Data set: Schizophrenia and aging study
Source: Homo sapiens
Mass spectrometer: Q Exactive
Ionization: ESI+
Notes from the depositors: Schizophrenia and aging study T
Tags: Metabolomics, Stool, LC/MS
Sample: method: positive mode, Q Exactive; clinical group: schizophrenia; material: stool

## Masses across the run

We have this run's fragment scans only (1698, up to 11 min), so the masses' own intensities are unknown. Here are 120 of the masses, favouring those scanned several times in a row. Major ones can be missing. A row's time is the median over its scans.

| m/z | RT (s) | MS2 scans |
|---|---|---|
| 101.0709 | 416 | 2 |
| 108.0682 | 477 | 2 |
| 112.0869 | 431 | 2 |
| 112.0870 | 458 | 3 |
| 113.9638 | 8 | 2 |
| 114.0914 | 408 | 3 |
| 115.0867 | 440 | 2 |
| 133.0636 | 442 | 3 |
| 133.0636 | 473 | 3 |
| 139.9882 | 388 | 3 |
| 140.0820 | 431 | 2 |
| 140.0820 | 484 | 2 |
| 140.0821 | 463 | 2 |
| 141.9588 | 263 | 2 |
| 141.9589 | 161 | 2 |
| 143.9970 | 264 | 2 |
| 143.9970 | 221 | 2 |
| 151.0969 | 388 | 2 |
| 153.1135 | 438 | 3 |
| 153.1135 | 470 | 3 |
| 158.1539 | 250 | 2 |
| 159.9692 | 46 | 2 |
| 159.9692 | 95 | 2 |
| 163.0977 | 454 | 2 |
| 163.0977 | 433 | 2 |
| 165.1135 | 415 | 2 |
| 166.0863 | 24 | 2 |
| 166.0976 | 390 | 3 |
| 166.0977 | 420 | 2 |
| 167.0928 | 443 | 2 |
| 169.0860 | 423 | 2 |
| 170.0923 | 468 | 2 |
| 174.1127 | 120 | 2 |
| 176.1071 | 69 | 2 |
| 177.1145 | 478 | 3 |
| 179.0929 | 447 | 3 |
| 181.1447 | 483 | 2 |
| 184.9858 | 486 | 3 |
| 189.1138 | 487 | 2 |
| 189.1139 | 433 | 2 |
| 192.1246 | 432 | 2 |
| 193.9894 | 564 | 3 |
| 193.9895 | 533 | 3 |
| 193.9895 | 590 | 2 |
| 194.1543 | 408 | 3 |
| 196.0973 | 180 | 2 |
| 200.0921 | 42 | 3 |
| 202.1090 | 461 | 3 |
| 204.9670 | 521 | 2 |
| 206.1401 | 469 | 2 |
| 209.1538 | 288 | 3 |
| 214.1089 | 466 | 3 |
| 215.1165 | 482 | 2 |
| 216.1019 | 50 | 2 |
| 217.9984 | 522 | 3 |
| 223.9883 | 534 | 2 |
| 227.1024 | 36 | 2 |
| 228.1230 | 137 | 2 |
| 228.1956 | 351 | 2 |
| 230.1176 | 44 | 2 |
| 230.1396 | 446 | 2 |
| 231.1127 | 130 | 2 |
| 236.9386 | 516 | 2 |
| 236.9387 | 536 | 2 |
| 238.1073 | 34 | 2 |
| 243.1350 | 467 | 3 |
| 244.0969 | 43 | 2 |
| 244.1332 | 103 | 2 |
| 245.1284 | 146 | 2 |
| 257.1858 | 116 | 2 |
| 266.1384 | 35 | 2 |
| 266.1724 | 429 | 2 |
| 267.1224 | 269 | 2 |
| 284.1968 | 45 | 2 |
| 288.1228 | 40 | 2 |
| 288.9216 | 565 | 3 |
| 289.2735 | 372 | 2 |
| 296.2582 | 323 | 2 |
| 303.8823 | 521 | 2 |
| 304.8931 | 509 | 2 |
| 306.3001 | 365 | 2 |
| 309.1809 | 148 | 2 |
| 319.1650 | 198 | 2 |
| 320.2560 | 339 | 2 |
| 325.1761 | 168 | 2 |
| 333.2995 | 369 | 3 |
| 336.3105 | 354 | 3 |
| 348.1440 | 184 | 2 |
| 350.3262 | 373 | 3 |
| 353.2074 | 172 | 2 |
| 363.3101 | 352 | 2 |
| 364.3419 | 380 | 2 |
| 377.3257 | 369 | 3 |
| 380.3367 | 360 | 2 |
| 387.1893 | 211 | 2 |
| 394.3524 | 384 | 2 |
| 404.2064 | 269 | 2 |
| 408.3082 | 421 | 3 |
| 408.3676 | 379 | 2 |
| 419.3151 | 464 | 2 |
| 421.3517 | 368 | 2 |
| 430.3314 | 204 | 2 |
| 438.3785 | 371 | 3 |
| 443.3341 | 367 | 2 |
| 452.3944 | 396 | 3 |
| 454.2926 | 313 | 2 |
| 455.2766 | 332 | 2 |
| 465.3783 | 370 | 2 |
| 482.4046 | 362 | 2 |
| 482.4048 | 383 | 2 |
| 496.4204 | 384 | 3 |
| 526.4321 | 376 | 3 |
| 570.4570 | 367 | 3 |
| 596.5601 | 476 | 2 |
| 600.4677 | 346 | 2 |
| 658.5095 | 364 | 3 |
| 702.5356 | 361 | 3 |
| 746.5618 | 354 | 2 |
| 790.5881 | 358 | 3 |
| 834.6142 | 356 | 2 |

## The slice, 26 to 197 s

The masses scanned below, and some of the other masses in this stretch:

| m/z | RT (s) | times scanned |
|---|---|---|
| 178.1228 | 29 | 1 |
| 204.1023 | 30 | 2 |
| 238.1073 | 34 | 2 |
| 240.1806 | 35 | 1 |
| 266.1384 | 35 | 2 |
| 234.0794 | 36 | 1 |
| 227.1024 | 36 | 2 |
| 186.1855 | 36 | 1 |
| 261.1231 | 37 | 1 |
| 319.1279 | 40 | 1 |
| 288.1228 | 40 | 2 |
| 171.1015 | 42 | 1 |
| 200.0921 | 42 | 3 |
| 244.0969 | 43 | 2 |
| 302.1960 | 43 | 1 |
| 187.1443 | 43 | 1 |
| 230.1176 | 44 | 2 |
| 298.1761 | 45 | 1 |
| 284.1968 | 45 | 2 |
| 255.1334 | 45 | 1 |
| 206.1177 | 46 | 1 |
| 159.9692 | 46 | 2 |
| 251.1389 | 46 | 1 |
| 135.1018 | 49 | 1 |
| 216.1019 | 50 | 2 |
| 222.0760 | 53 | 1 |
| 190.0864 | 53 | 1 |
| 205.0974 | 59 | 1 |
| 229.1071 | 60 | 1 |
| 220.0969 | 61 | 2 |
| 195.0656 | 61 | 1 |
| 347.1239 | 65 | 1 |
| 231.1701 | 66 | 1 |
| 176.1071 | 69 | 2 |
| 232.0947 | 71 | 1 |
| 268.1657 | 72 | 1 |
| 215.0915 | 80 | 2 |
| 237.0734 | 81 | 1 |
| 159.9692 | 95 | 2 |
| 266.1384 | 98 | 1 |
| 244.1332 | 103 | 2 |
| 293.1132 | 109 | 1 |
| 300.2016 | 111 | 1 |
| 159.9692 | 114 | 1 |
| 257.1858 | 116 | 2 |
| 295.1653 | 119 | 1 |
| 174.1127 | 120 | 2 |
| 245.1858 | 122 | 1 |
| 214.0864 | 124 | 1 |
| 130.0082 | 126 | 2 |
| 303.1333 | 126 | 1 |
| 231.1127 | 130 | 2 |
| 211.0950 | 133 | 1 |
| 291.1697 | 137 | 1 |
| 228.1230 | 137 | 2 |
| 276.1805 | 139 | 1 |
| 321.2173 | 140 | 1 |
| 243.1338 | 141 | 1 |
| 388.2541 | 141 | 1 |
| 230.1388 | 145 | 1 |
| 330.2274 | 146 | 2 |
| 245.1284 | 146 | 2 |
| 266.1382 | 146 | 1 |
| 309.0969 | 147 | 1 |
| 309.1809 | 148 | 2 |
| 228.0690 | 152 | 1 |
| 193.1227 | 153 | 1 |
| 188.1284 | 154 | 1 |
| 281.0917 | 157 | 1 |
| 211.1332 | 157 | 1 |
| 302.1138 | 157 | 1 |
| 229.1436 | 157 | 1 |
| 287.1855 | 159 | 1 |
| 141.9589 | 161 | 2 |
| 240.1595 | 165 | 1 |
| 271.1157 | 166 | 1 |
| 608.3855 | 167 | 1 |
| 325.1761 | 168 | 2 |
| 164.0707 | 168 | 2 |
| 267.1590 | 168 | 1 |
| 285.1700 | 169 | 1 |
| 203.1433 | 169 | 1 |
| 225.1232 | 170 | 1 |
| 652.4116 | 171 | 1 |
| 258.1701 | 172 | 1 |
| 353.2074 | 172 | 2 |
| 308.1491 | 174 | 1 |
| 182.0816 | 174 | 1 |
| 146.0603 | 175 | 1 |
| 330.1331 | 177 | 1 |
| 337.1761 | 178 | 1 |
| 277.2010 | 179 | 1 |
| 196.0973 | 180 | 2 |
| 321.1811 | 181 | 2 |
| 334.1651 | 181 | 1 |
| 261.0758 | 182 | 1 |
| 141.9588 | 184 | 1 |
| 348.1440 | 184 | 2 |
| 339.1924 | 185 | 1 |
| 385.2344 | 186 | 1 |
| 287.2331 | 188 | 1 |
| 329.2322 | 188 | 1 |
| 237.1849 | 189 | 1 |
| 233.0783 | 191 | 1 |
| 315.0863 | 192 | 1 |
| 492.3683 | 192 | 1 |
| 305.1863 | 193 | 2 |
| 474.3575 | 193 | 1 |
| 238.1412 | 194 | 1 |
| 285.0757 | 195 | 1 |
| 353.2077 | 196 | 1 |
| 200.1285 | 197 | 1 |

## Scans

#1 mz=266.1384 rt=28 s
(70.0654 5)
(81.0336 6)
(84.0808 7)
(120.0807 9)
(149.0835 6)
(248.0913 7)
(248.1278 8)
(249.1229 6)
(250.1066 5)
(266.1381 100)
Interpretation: Composition C14H20NO4+; not identified further.
Peaks:
  266.1381 C14H20NO4+ (precursor)
  250.1066 C13H16NO4+ (CH4 lost)
  248.1278 C14H18NO3+ (H2O lost)
  149.0835 C9H11NO+•
  120.0807 C8H10N+
  84.0808 C5H10N+
  81.0336 C5H5O+
  70.0654 C4H8N+

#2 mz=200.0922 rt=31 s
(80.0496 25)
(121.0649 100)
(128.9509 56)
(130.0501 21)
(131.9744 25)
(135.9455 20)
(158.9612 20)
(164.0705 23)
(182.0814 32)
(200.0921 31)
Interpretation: Composition C9H14NO4+; not identified further.
Peaks:
  200.0921 C9H14NO4+ (precursor)
  182.0814 C9H12NO3+ (H2O lost)
  164.0705 C9H10NO2+ (2 H2O lost)
  130.0501 C5H8NO3+ (C4H6O lost)
  121.0649 C8H9O+ (CH5NO3 lost)
  80.0496 C5H6N+

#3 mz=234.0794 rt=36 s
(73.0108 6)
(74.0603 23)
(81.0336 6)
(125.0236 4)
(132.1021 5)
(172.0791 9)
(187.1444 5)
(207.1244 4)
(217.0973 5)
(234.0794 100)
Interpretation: Tentative composition C9H16NO4S+.
Peaks:
  234.0794 C9H16NO4S+ (precursor)
  172.0791 C8H14NOS+ (CH2O3 lost)
  132.1021 C6H14NO2+
  125.0236 C6H5O3+
  81.0336 C5H5O+
  74.0603 C3H8NO+
  73.0108 C3H5S+

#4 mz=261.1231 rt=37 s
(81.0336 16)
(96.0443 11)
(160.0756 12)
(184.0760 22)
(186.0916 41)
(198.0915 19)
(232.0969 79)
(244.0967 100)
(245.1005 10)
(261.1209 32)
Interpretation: Ion C14H17N2O3+, likely [M+H]+ of C14H16N2O3; structure open.
Peaks:
  261.1209 C14H17N2O3+ (precursor)
  244.0967 C14H14NO3+ (NH3 lost)
  232.0969 C13H14NO3+ (CH3N lost)
  198.0915 C13H12NO+ (CH5NO2 lost)
  186.0916 C12H12NO+ (C2H5NO2 lost)
  184.0760 C12H10NO+ (C2H7NO2 lost)
  160.0756 C10H10NO+
  96.0443 C5H6NO+
  81.0336 C5H5O+
Possible structures for C14H16N2O3 [M+H]+ (probability):
  O=C(O)CCC1NCCc2c1[nH]c1ccc(O)cc21 (in silico) (0.11)
  other (0.89)

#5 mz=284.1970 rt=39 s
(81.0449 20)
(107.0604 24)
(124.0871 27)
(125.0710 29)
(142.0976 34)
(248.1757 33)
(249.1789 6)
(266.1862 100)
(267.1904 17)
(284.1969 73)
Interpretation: Ion C14H26N3O3+, likely [M+H]+ of C14H25N3O3; structure open.
Peaks:
  284.1969 C14H26N3O3+ (precursor)
  266.1862 C14H24N3O2+ (H2O lost)
  248.1757 C14H22N3O+ (2 H2O lost)
  142.0976 C6H12N3O+
  125.0710 C6H9N2O+
  124.0871 C6H10N3+
  107.0604 C6H7N2+
  81.0449 C4H5N2+
Possible structures for C14H25N3O3 [M+H]+ (probability):
  CCCCCC(O)CC(=O)NC(CO)Cc1cnc[nH]1 (in silico) (0.07)
  CCC(O)CCCCC(=O)NC(CO)Cc1cnc[nH]1 (in silico) (0.03)
  O=C(CCCCCCCO)NC(CO)Cc1cnc[nH]1 (in silico) (0.03)
  other (0.87)

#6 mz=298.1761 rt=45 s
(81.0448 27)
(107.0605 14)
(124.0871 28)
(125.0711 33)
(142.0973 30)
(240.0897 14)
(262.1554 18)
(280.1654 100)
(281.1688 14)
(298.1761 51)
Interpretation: Ion C14H24N3O4+, likely [M+H]+ of C14H23N3O4; structure open. Likely class: Fatty Acyls.
Peaks:
  298.1761 C14H24N3O4+ (precursor)
  280.1654 C14H22N3O3+ (H2O lost)
  262.1554 C14H20N3O2+ (2 H2O lost)
  142.0973 C6H12N3O+
  125.0711 C6H9N2O+
  124.0871 C6H10N3+
  107.0605 C6H7N2+
  81.0448 C4H5N2+
Possible structures for C14H23N3O4 [M+H]+ (probability):
  O=C(O)CCCCCCC(=O)NC(CO)Cc1cnc[nH]1 (in silico) (0.20)
  other (0.80)

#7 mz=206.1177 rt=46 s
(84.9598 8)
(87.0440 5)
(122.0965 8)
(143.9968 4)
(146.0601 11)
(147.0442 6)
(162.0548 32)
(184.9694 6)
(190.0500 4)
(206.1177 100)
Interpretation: Ion C12H16NO2+, likely [M+H]+ of C12H15NO2; structure open.
Peaks:
  206.1177 C12H16NO2+ (precursor)
  162.0548 C9H8NO2+ (C3H8 lost)
  147.0442 C9H7O2+ (C3H9N lost)
  146.0601 C9H8NO+ (C3H8O lost)
  122.0965 C8H12N+ (C4H4O2 lost)
  87.0440 C4H7O2+

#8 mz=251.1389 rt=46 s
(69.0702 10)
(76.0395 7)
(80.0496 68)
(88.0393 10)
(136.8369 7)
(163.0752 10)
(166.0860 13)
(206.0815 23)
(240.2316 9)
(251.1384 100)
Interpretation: Composition C13H19N2O3+; not identified further.
Peaks:
  251.1384 C13H19N2O3+ (precursor)
  206.0815 C11H12NO3+ (C2H7N lost)
  166.0860 C9H12NO2+ (C4H7NO lost)
  163.0752 C10H11O2+ (C3H8N2O lost)
  88.0393 C3H6NO2+
  80.0496 C5H6N+
  76.0395 C2H6NO2+
  69.0702 C5H9+

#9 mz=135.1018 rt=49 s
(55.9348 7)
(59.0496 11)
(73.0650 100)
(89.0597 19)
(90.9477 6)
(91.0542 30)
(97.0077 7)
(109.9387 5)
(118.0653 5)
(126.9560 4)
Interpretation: Ion C6H15O3+, likely [M+H]+ of C6H14O3; structure open. Likely class: Organooxygen compounds.
Peaks:
  89.0597 C4H9O2+ (C2H6O lost)
  73.0650 C4H9O+ (C2H6O2 lost)
  59.0496 C3H7O+ (C3H8O2 lost)

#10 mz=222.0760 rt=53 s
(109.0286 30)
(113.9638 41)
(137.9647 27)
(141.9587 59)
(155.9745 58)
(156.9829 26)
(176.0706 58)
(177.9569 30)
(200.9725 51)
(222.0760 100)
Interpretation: Composition C11H12NO4+; not identified further.

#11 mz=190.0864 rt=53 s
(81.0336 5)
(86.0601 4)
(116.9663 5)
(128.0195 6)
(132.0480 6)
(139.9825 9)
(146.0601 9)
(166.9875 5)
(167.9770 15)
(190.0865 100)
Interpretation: Small ions: 81.0336 C5H5O+.

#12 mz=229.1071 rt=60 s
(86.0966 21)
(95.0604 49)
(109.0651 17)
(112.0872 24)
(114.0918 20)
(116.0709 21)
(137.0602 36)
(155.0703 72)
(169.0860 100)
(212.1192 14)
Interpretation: Losses from the precursor: C2H4O2 to 169.0860. Small ions: 169.0860 C9H13O3+, 155.0703 C8H11O3+, 137.0602 C8H9O2+, 112.0872 C5H10N3+, 109.0651 C7H9O+, 95.0604 C5H7N2+, 86.0966 C5H12N+.

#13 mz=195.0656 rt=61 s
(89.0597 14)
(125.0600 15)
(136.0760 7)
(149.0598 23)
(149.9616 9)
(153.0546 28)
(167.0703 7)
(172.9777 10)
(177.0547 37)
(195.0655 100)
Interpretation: Ion C10H11O4+, likely [M+H]+ of C10H10O4; structure open.
Peaks:
  195.0655 C10H11O4+ (precursor)
  177.0547 C10H9O3+ (H2O lost)
  167.0703 C9H11O3+ (CO lost)
  153.0546 C8H9O3+ (C2H2O lost)
  149.0598 C9H9O2+ (CH2O2 lost)
  125.0600 C7H9O2+ (C3H2O2 lost)

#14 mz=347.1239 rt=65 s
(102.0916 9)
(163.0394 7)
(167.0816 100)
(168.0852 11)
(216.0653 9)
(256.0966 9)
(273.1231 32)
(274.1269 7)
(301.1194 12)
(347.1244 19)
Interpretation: Ion C17H19N2O6+, likely [M+H]+ of C17H18N2O6; structure open.
Peaks:
  347.1244 C17H19N2O6+ (precursor)
  301.1194 C16H17N2O4+ (CH2O2 lost)
  273.1231 C15H17N2O3+ (C2H2O3 lost)
  256.0966 C15H14NO3+ (C2H5NO3 lost)
  216.0653 C12H10NO3+
  167.0816 C8H11N2O2+
  163.0394 C9H7O3+
  102.0916 C5H12NO+

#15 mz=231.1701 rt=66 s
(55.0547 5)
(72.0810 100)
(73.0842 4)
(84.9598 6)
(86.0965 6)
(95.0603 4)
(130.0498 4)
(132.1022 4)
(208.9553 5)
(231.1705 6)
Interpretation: Ion C11H23N2O3+, likely [M+H]+ of C11H22N2O3; structure open. Likely class: Carboxylic acids and derivatives.
Peaks:
  231.1705 C11H23N2O3+ (precursor)
  95.0603 C5H7N2+
  86.0965 C5H12N+
  72.0810 C4H10N+
  55.0547 C4H7+
Possible structures for C11H22N2O3 [M+H]+ (probability):
  Valylleucine, CC(C)CC(NC(=O)C(N)C(C)C)C(=O)O (0.08)
  ValylIsoleucine, CCC(C)C(NC(=O)C(N)C(C)C)C(=O)O (0.05)
  other (0.87)

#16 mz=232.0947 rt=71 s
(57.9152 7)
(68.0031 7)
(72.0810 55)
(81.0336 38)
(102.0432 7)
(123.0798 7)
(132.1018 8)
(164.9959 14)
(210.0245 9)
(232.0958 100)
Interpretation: Tentative composition C11H15NNaO3+. This ion alone may not settle the call.
Peaks:
  232.0958 C11H15NNaO3+ (precursor)
  123.0798 C8H11O+
  81.0336 C5H5O+
  72.0810 C4H10N+

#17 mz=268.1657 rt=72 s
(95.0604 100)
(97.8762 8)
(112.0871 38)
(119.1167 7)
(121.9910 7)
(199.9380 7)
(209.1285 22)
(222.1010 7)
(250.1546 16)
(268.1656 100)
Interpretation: Ion C13H22N3O3+, likely [M+H]+ of C13H21N3O3; structure open. A better scan would help confirm this.
Peaks:
  268.1656 C13H22N3O3+ (precursor)
  250.1546 C13H20N3O2+ (H2O lost)
  209.1285 C11H17N2O2+ (C2H5NO lost)
  112.0871 C5H10N3+
  95.0604 C5H7N2+

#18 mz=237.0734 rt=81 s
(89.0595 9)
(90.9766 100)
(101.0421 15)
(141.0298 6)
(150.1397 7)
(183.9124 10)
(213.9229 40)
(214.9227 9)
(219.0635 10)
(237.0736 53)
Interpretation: Tentative composition C10H14NaO5+. This ion alone may not settle the call. Some main peaks are unassigned, so the spectrum may be mixed.

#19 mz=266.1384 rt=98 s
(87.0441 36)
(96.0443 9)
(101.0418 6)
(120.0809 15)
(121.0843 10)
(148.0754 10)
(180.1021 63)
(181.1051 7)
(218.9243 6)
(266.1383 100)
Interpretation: Ion C14H20NO4+, likely [M]+ of C14H20NO4; structure open. A better scan would help confirm this.
Peaks:
  266.1383 C14H20NO4+ (precursor)
  180.1021 C10H14NO2+ (C4H6O2 lost)
  148.0754 C9H10NO+
  120.0809 C8H10N+
  96.0443 C5H6NO+
  87.0441 C4H7O2+
Possible structures for C14H20NO4 [M]+ (probability):
  Caffeoylcholine, C[N+](C)(C)CCOC(=O)C=Cc1ccc(O)c(O)c1 (0.26)
  other (0.74)

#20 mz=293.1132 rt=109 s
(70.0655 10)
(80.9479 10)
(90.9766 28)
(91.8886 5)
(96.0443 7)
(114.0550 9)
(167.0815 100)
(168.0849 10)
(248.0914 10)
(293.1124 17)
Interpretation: Tentative composition C14H17N2O5+. This ion alone may not settle the call.
Peaks:
  293.1124 C14H17N2O5+ (precursor)
  248.0914 C13H14NO4+ (CH3NO lost)
  167.0815 C8H11N2O2+
  114.0550 C5H8NO2+
  96.0443 C5H6NO+
  70.0655 C4H8N+

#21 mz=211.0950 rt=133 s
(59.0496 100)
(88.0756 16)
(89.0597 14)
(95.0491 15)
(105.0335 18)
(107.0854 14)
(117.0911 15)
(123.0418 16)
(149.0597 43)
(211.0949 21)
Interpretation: Small ions: 117.0911 C6H13O2+, 107.0854 C8H11+, 95.0491 C6H7O+, 89.0597 C4H9O2+, 88.0756 C4H10NO+, 59.0496 C3H7O+.

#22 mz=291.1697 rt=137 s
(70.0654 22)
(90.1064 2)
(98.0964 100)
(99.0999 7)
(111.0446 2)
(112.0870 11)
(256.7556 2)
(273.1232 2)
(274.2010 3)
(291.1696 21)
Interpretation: Composition C16H23N2O3+; not identified further. A better scan would help confirm this.
Peaks:
  291.1696 C16H23N2O3+ (precursor)
  98.0964 C6H12N+
  70.0654 C4H8N+

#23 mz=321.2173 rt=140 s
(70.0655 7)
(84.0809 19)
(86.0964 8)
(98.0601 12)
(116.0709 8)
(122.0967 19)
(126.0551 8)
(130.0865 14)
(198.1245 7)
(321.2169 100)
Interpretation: Tentative composition C18H29N2O3+.
Peaks:
  321.2169 C18H29N2O3+ (precursor)
  130.0865 C6H12NO2+
  126.0551 C6H8NO2+
  122.0967 C8H12N+
  116.0709 C5H10NO2+
  98.0601 C5H8NO+
  86.0964 C5H12N+
  84.0809 C5H10N+
  70.0655 C4H8N+

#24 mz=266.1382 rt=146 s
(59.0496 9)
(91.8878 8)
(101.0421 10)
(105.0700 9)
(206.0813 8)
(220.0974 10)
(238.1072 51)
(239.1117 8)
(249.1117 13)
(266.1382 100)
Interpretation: Tentative composition C14H20NO4+.
Peaks:
  266.1382 C14H20NO4+ (precursor)
  249.1117 C14H17O4+ (NH3 lost)
  238.1072 C12H16NO4+ (C2H4 lost)
  220.0974 C12H14NO3+ (C2H6O lost)
  206.0813 C11H12NO3+ (C3H8O lost)
  105.0700 C8H9+
  59.0496 C3H7O+

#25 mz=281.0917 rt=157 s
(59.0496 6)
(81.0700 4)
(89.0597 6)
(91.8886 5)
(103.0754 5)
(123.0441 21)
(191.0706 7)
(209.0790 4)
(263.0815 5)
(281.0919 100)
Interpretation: Tentative composition C16H13N2O3+.

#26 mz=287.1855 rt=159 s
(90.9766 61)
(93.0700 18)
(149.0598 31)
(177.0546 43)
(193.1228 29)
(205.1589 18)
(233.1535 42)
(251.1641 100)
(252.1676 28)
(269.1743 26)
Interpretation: Tentative composition C15H27O5+.
Peaks:
  269.1743 C15H25O4+ (H2O lost)
  251.1641 C15H23O3+ (2 H2O lost)
  233.1535 C15H21O2+ (3 H2O lost)
  205.1589 C14H21O+
  193.1228 C12H17O2+
  149.0598 C9H9O2+
  93.0700 C7H9+

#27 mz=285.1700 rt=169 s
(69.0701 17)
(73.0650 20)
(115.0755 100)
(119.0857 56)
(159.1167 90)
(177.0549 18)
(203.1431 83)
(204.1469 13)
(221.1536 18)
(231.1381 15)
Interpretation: Ion C15H25O5+, likely [M+H]+ of C15H24O5; structure open.
Peaks:
  231.1381 C15H19O2+ (3 H2O lost)
  221.1536 C14H21O2+ (CH2O2 + H2O lost)
  203.1431 C14H19O+
  159.1167 C12H15+
  119.0857 C9H11+
  115.0755 C6H11O2+
  73.0650 C4H9O+
  69.0701 C5H9+

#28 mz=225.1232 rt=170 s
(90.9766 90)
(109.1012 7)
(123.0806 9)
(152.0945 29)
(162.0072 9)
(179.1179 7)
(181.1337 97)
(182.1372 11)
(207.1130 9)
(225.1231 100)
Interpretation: Ion C11H17N2O3+, likely [M+H]+ of C11H16N2O3; structure open.
Peaks:
  225.1231 C11H17N2O3+ (precursor)
  207.1130 C11H15N2O2+ (H2O lost)
  181.1337 C10H17N2O+ (CO2 lost)
  179.1179 C10H15N2O+ (CH2O2 lost)
  152.0945 C8H12N2O+•
  123.0806 C8H11O+
  109.1012 C8H13+

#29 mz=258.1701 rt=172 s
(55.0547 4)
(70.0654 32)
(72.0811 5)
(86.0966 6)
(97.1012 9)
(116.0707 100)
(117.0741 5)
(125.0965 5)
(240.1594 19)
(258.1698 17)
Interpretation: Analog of 3-hydroxynonanoyl proline (CCCCCCC(O)CC(=O)N1CCCC1C(=O)O); mass difference -14.0157, -CH2. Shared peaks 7, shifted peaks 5. So [M+H]+ of C13H23NO4. Most simply one CH2 fewer (demethylated form or lower homolog), position undetermined. The formula is firmer than the structure.
Peaks:
  258.1698 C13H24NO4+ (precursor)
  240.1594 C13H22NO3+ (H2O lost)
  125.0965 C8H13O+
  116.0707 C5H10NO2+
  97.1012 C7H13+
  70.0654 C4H8N+
  55.0547 C4H7+

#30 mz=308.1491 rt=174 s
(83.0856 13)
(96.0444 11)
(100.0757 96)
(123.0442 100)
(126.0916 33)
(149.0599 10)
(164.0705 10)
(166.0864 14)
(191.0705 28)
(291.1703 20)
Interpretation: Composition C16H22NO5+; not identified further.
Peaks:
  191.0705 C11H11O3+
  166.0864 C9H12NO2+
  164.0705 C9H10NO2+
  149.0599 C9H9O2+
  126.0916 C7H12NO+
  123.0442 C7H7O2+
  100.0757 C5H10NO+
  96.0444 C5H6NO+
  83.0856 C6H11+

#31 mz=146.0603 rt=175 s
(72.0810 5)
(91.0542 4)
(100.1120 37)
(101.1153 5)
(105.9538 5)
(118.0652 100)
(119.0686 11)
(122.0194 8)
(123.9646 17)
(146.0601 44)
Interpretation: Composition C9H8NO+; not identified further. Likely class: Indoles and derivatives.
Peaks:
  146.0601 C9H8NO+ (precursor)
  118.0652 C8H8N+ (CO lost)

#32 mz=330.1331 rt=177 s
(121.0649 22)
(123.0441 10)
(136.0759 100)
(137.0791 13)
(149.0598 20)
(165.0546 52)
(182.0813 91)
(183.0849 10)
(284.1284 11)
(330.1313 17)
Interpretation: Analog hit: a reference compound | O=C(CCc1ccccc1)NC(Cc1ccc(O)cc1)C(=O)O | [M+H]+ | delta +15.9949 | +O. 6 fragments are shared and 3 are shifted. That gives C18H19NO5 ([M+H]+). Suggests an extra oxygen (hydroxylated or oxidized form). The link is tentative.
Peaks:
  330.1313 C18H20NO5+ (precursor)
  284.1284 C17H18NO3+ (CH2O2 lost)
  182.0813 C9H12NO3+
  165.0546 C9H9O3+
  149.0598 C9H9O2+
  136.0759 C8H10NO+
  123.0441 C7H7O2+
  121.0649 C8H9O+

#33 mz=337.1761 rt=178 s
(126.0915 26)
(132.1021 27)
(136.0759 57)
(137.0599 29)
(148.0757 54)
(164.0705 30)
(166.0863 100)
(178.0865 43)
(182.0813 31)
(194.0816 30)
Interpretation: Ion C17H25N2O5+, likely [M+H]+ of C17H24N2O5; structure open.
Peaks:
  194.0816 C10H12NO3+
  182.0813 C9H12NO3+
  178.0865 C10H12NO2+
  166.0863 C9H12NO2+
  164.0705 C9H10NO2+
  148.0757 C9H10NO+
  137.0599 C8H9O2+
  136.0759 C8H10NO+
  132.1021 C6H14NO2+
  126.0915 C7H12NO+

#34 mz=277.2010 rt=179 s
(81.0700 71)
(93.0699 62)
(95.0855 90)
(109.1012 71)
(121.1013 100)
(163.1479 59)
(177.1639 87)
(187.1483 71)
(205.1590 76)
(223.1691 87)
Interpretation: Ion C14H29O5+, likely [M+H]+ of C14H28O5; structure open.
Peaks:
  223.1691 C14H23O2+ (3 H2O lost)
  205.1590 C14H21O+
  187.1483 C14H19+
  177.1639 C13H21+
  163.1479 C12H19+
  121.1013 C9H13+
  109.1012 C8H13+
  95.0855 C7H11+
  93.0699 C7H9+
  81.0700 C6H9+

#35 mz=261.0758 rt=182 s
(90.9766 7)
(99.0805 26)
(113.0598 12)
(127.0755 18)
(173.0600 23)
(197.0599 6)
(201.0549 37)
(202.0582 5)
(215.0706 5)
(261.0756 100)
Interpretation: Composition C14H13O5+; not identified further.
Peaks:
  261.0756 C14H13O5+ (precursor)
  215.0706 C13H11O3+ (CH2O2 lost)
  201.0549 C12H9O3+ (C2H4O2 lost)
  197.0599 C13H9O2+ (CH2O2 + H2O lost)
  173.0600 C11H9O2+ (C3H4O3 lost)
  113.0598 C6H9O2+

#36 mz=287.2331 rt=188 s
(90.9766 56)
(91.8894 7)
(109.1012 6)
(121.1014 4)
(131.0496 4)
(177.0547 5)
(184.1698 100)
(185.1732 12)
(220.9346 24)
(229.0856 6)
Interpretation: [M+H]+ of C15H30N2O3; best candidate, uncertain: carboxymethyl-dimethyl-[3-(octanoylamino)propyl]azanium, CCCCCCCC(=O)NCCC[N+](C)(C)CC(=O)[O-]. Likely class: Carboxylic acids and derivatives. A better scan would help confirm this.
Peaks:
  184.1698 C11H22NO+
  131.0496 C9H7O+
  109.1012 C8H13+
Possible structures for C15H30N2O3 [M+H]+ (probability):
  carboxymethyl-dimethyl-[3-(octanoylamino)propyl]azanium, CCCCCCCC(=O)NCCC[N+](C)(C)CC(=O)[O-] (0.70)
  other (0.30)

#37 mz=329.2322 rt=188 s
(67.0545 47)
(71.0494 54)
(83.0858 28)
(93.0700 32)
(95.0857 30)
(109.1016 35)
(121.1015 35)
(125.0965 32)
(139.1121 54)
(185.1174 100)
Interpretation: Tentative composition C18H33O5+.
Peaks:
  185.1174 C10H17O3+
  139.1121 C9H15O+
  125.0965 C8H13O+
  121.1015 C9H13+
  109.1016 C8H13+
  95.0857 C7H11+
  93.0700 C7H9+
  83.0858 C6H11+
  71.0494 C4H7O+
  67.0545 C5H7+

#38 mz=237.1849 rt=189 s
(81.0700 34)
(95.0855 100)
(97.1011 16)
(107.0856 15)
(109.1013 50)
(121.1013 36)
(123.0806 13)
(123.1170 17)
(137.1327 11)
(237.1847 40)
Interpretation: Composition C15H25O2+; not identified further.
Peaks:
  237.1847 C15H25O2+ (precursor)
  137.1327 C10H17+
  123.1170 C9H15+
  123.0806 C8H11O+
  121.1013 C9H13+
  109.1013 C8H13+
  107.0856 C8H11+
  97.1011 C7H13+
  95.0855 C7H11+
  81.0700 C6H9+

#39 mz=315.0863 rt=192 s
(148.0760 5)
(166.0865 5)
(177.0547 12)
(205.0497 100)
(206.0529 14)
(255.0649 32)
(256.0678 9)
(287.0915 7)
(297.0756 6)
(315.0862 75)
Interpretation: Ion C17H15O6+, likely [M+H]+ of C17H14O6; structure open.
Peaks:
  315.0862 C17H15O6+ (precursor)
  297.0756 C17H13O5+ (H2O lost)
  287.0915 C16H15O5+ (CO lost)
  255.0649 C15H11O4+ (C2H4O2 lost)
  205.0497 C11H9O4+
  177.0547 C10H9O3+

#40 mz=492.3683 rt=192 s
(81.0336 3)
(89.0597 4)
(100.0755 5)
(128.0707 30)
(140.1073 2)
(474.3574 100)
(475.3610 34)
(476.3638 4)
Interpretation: Ion C29H50NO5+, likely [M+H]+ of C29H49NO5; structure open. Likely class: Steroids and steroid derivatives.
Peaks:
  474.3574 C29H48NO4+ (H2O lost)
  128.0707 C6H10NO2+
  100.0755 C5H10NO+

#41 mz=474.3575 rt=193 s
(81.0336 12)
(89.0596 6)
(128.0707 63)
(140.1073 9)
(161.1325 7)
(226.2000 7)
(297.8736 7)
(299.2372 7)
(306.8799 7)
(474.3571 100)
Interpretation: Appears at about the same time as scan 40, and the two masses fit one molecule, C29H49NO5, as [M+H]+ there and [M+H-H2O]+ here. That would make the ion C29H48NO4+.
Peaks:
  474.3571 C29H48NO4+ (precursor)
  299.2372 C21H31O+
  161.1325 C12H17+
  140.1073 C8H14NO+
  128.0707 C6H10NO2+
  81.0336 C5H5O+

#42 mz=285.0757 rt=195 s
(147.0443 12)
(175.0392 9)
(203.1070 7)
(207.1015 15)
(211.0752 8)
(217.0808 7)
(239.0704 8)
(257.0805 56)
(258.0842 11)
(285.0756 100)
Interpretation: Composition C16H13O5+; not identified further.
Peaks:
  285.0756 C16H13O5+ (precursor)
  257.0805 C15H13O4+ (CO lost)
  239.0704 C15H11O3+ (CH2O2 lost)
  211.0752 C14H11O2+ (C2H2O3 lost)
  175.0392 C10H7O3+
  147.0443 C9H7O2+

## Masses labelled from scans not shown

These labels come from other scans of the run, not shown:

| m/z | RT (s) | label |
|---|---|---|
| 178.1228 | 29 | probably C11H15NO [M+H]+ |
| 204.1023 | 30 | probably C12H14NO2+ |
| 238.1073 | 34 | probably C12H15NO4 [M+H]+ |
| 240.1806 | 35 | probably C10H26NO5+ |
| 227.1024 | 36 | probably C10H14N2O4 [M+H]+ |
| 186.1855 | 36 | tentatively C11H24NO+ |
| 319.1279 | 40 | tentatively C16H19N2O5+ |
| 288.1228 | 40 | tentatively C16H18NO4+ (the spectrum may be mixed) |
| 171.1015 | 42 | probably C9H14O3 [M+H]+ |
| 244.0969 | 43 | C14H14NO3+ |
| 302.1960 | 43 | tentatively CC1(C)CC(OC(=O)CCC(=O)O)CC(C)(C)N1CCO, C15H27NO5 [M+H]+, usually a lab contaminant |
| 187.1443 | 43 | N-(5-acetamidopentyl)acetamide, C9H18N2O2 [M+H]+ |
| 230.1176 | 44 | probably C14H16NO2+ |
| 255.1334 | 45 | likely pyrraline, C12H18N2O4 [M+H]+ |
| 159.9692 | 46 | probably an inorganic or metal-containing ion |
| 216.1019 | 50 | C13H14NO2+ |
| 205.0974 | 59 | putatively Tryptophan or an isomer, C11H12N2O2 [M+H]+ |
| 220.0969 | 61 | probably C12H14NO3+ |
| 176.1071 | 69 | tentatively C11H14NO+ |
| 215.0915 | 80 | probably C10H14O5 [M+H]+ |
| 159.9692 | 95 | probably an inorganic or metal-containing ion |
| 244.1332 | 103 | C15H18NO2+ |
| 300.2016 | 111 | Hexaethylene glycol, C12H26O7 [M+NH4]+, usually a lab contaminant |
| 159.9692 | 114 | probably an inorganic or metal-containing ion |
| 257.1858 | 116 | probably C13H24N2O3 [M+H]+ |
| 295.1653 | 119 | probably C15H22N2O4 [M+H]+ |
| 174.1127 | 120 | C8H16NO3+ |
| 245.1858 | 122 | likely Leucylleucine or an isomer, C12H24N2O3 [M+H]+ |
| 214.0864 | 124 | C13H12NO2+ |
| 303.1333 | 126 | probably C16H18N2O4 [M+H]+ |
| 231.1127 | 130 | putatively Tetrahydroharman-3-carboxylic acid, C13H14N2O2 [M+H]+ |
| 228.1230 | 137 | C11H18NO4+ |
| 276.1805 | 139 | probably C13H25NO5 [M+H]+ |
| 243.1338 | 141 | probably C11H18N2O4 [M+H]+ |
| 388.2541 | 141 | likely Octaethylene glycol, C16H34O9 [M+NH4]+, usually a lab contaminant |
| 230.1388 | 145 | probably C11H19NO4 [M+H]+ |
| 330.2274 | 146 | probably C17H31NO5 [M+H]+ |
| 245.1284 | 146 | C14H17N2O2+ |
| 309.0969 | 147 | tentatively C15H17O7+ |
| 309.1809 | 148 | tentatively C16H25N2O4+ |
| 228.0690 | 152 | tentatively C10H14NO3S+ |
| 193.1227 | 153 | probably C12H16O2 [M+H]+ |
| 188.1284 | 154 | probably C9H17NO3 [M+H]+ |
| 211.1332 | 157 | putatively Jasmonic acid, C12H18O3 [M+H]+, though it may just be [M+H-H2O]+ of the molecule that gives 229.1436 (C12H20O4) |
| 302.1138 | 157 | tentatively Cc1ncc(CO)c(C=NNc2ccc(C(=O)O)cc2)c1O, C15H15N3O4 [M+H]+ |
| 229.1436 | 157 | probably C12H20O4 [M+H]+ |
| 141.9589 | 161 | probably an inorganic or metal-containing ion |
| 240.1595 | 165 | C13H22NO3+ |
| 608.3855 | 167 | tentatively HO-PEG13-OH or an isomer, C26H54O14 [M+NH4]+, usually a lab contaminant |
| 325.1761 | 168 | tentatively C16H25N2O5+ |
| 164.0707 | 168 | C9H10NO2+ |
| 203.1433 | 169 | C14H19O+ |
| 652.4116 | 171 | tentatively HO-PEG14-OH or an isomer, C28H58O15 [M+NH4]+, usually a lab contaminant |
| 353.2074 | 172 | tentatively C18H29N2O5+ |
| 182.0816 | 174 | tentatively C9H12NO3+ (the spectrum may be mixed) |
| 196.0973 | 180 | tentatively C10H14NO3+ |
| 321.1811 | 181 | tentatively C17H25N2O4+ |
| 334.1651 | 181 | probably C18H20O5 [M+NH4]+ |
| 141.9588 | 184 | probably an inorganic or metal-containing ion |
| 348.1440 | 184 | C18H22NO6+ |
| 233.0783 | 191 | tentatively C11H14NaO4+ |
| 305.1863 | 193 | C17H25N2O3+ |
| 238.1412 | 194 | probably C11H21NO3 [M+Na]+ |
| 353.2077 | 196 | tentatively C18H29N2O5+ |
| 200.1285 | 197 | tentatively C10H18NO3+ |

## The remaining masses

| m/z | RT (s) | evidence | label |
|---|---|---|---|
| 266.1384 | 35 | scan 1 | C14H20NO4+ |
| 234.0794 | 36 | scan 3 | tentatively C9H16NO4S+ |
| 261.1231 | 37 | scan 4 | probably C14H16N2O3 [M+H]+ |
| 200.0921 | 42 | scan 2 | C9H14NO4+ |
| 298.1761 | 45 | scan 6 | probably C14H23N3O4 [M+H]+ |
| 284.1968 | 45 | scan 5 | probably C14H25N3O3 [M+H]+ |
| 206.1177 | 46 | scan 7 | probably C12H15NO2 [M+H]+ |
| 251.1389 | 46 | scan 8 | C13H19N2O3+ |
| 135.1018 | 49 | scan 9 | probably C6H14O3 [M+H]+ |
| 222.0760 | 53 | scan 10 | probably C11H12NO4+ |
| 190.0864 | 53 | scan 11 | not assigned |
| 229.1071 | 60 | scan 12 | not assigned |
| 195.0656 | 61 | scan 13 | probably C10H10O4 [M+H]+ |
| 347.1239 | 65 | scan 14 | probably C17H18N2O6 [M+H]+ |
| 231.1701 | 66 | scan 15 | probably C11H22N2O3 [M+H]+ |
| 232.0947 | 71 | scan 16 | tentatively C11H15NNaO3+ |
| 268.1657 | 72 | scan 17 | probably C13H21N3O3 [M+H]+ |
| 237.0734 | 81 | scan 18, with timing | probably [M+Na]+ of the molecule that gives 215.0915 (C10H14O5) |
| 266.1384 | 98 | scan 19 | probably C14H20NO4 [M]+ |
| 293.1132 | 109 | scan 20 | tentatively C14H17N2O5+ |
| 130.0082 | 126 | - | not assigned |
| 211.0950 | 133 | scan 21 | not assigned |
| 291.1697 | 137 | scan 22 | probably C16H23N2O3+ |
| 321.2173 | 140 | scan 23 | tentatively C18H29N2O3+ |
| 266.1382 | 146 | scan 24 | tentatively C14H20NO4+ |
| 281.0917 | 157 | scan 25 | tentatively C16H13N2O3+ |
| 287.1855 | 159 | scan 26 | tentatively C15H27O5+ |
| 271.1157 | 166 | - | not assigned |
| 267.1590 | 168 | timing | probably [M+H-H2O]+ of the molecule that gives 285.1700 (C15H24O5) |
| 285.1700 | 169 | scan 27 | probably C15H24O5 [M+H]+ |
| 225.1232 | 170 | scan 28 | probably C11H16N2O3 [M+H]+ |
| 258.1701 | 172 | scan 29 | probably C13H23NO4 [M+H]+ |
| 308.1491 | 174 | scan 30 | C16H22NO5+ |
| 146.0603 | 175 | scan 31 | C9H8NO+ |
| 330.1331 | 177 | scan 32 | probably C18H19NO5 [M+H]+ |
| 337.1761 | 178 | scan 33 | probably C17H24N2O5 [M+H]+ |
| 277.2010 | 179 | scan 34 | probably C14H28O5 [M+H]+ |
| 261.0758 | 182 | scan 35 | C14H13O5+ |
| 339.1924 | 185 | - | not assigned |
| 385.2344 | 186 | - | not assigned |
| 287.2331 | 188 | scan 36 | tentatively carboxymethyl-dimethyl-[3-(octanoylamino)propyl]azanium, C15H30N2O3 [M+H]+, usually a lab contaminant |
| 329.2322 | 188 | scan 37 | tentatively C18H33O5+ |
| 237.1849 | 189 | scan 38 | C15H25O2+ |
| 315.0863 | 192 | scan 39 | probably C17H14O6 [M+H]+ |
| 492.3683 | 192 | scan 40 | probably C29H49NO5 [M+H]+ |
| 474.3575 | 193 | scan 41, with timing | probably [M+H-H2O]+ of the molecule that gives 492.3683 (C29H49NO5) |
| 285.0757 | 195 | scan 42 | C16H13O5+ |

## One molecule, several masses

- At 80 s, 2 masses probably come from one molecule, C10H14O5: 215.0915 [M+H]+ and 237.0734 [M+Na]+.
- At 169 s, 2 masses probably come from one molecule, C15H24O5: 285.1700 [M+H]+ and 267.1590 [M+H-H2O]+.
- At 192 s, 2 masses probably come from one molecule, C29H49NO5: 492.3683 [M+H]+ and 474.3575 [M+H-H2O]+.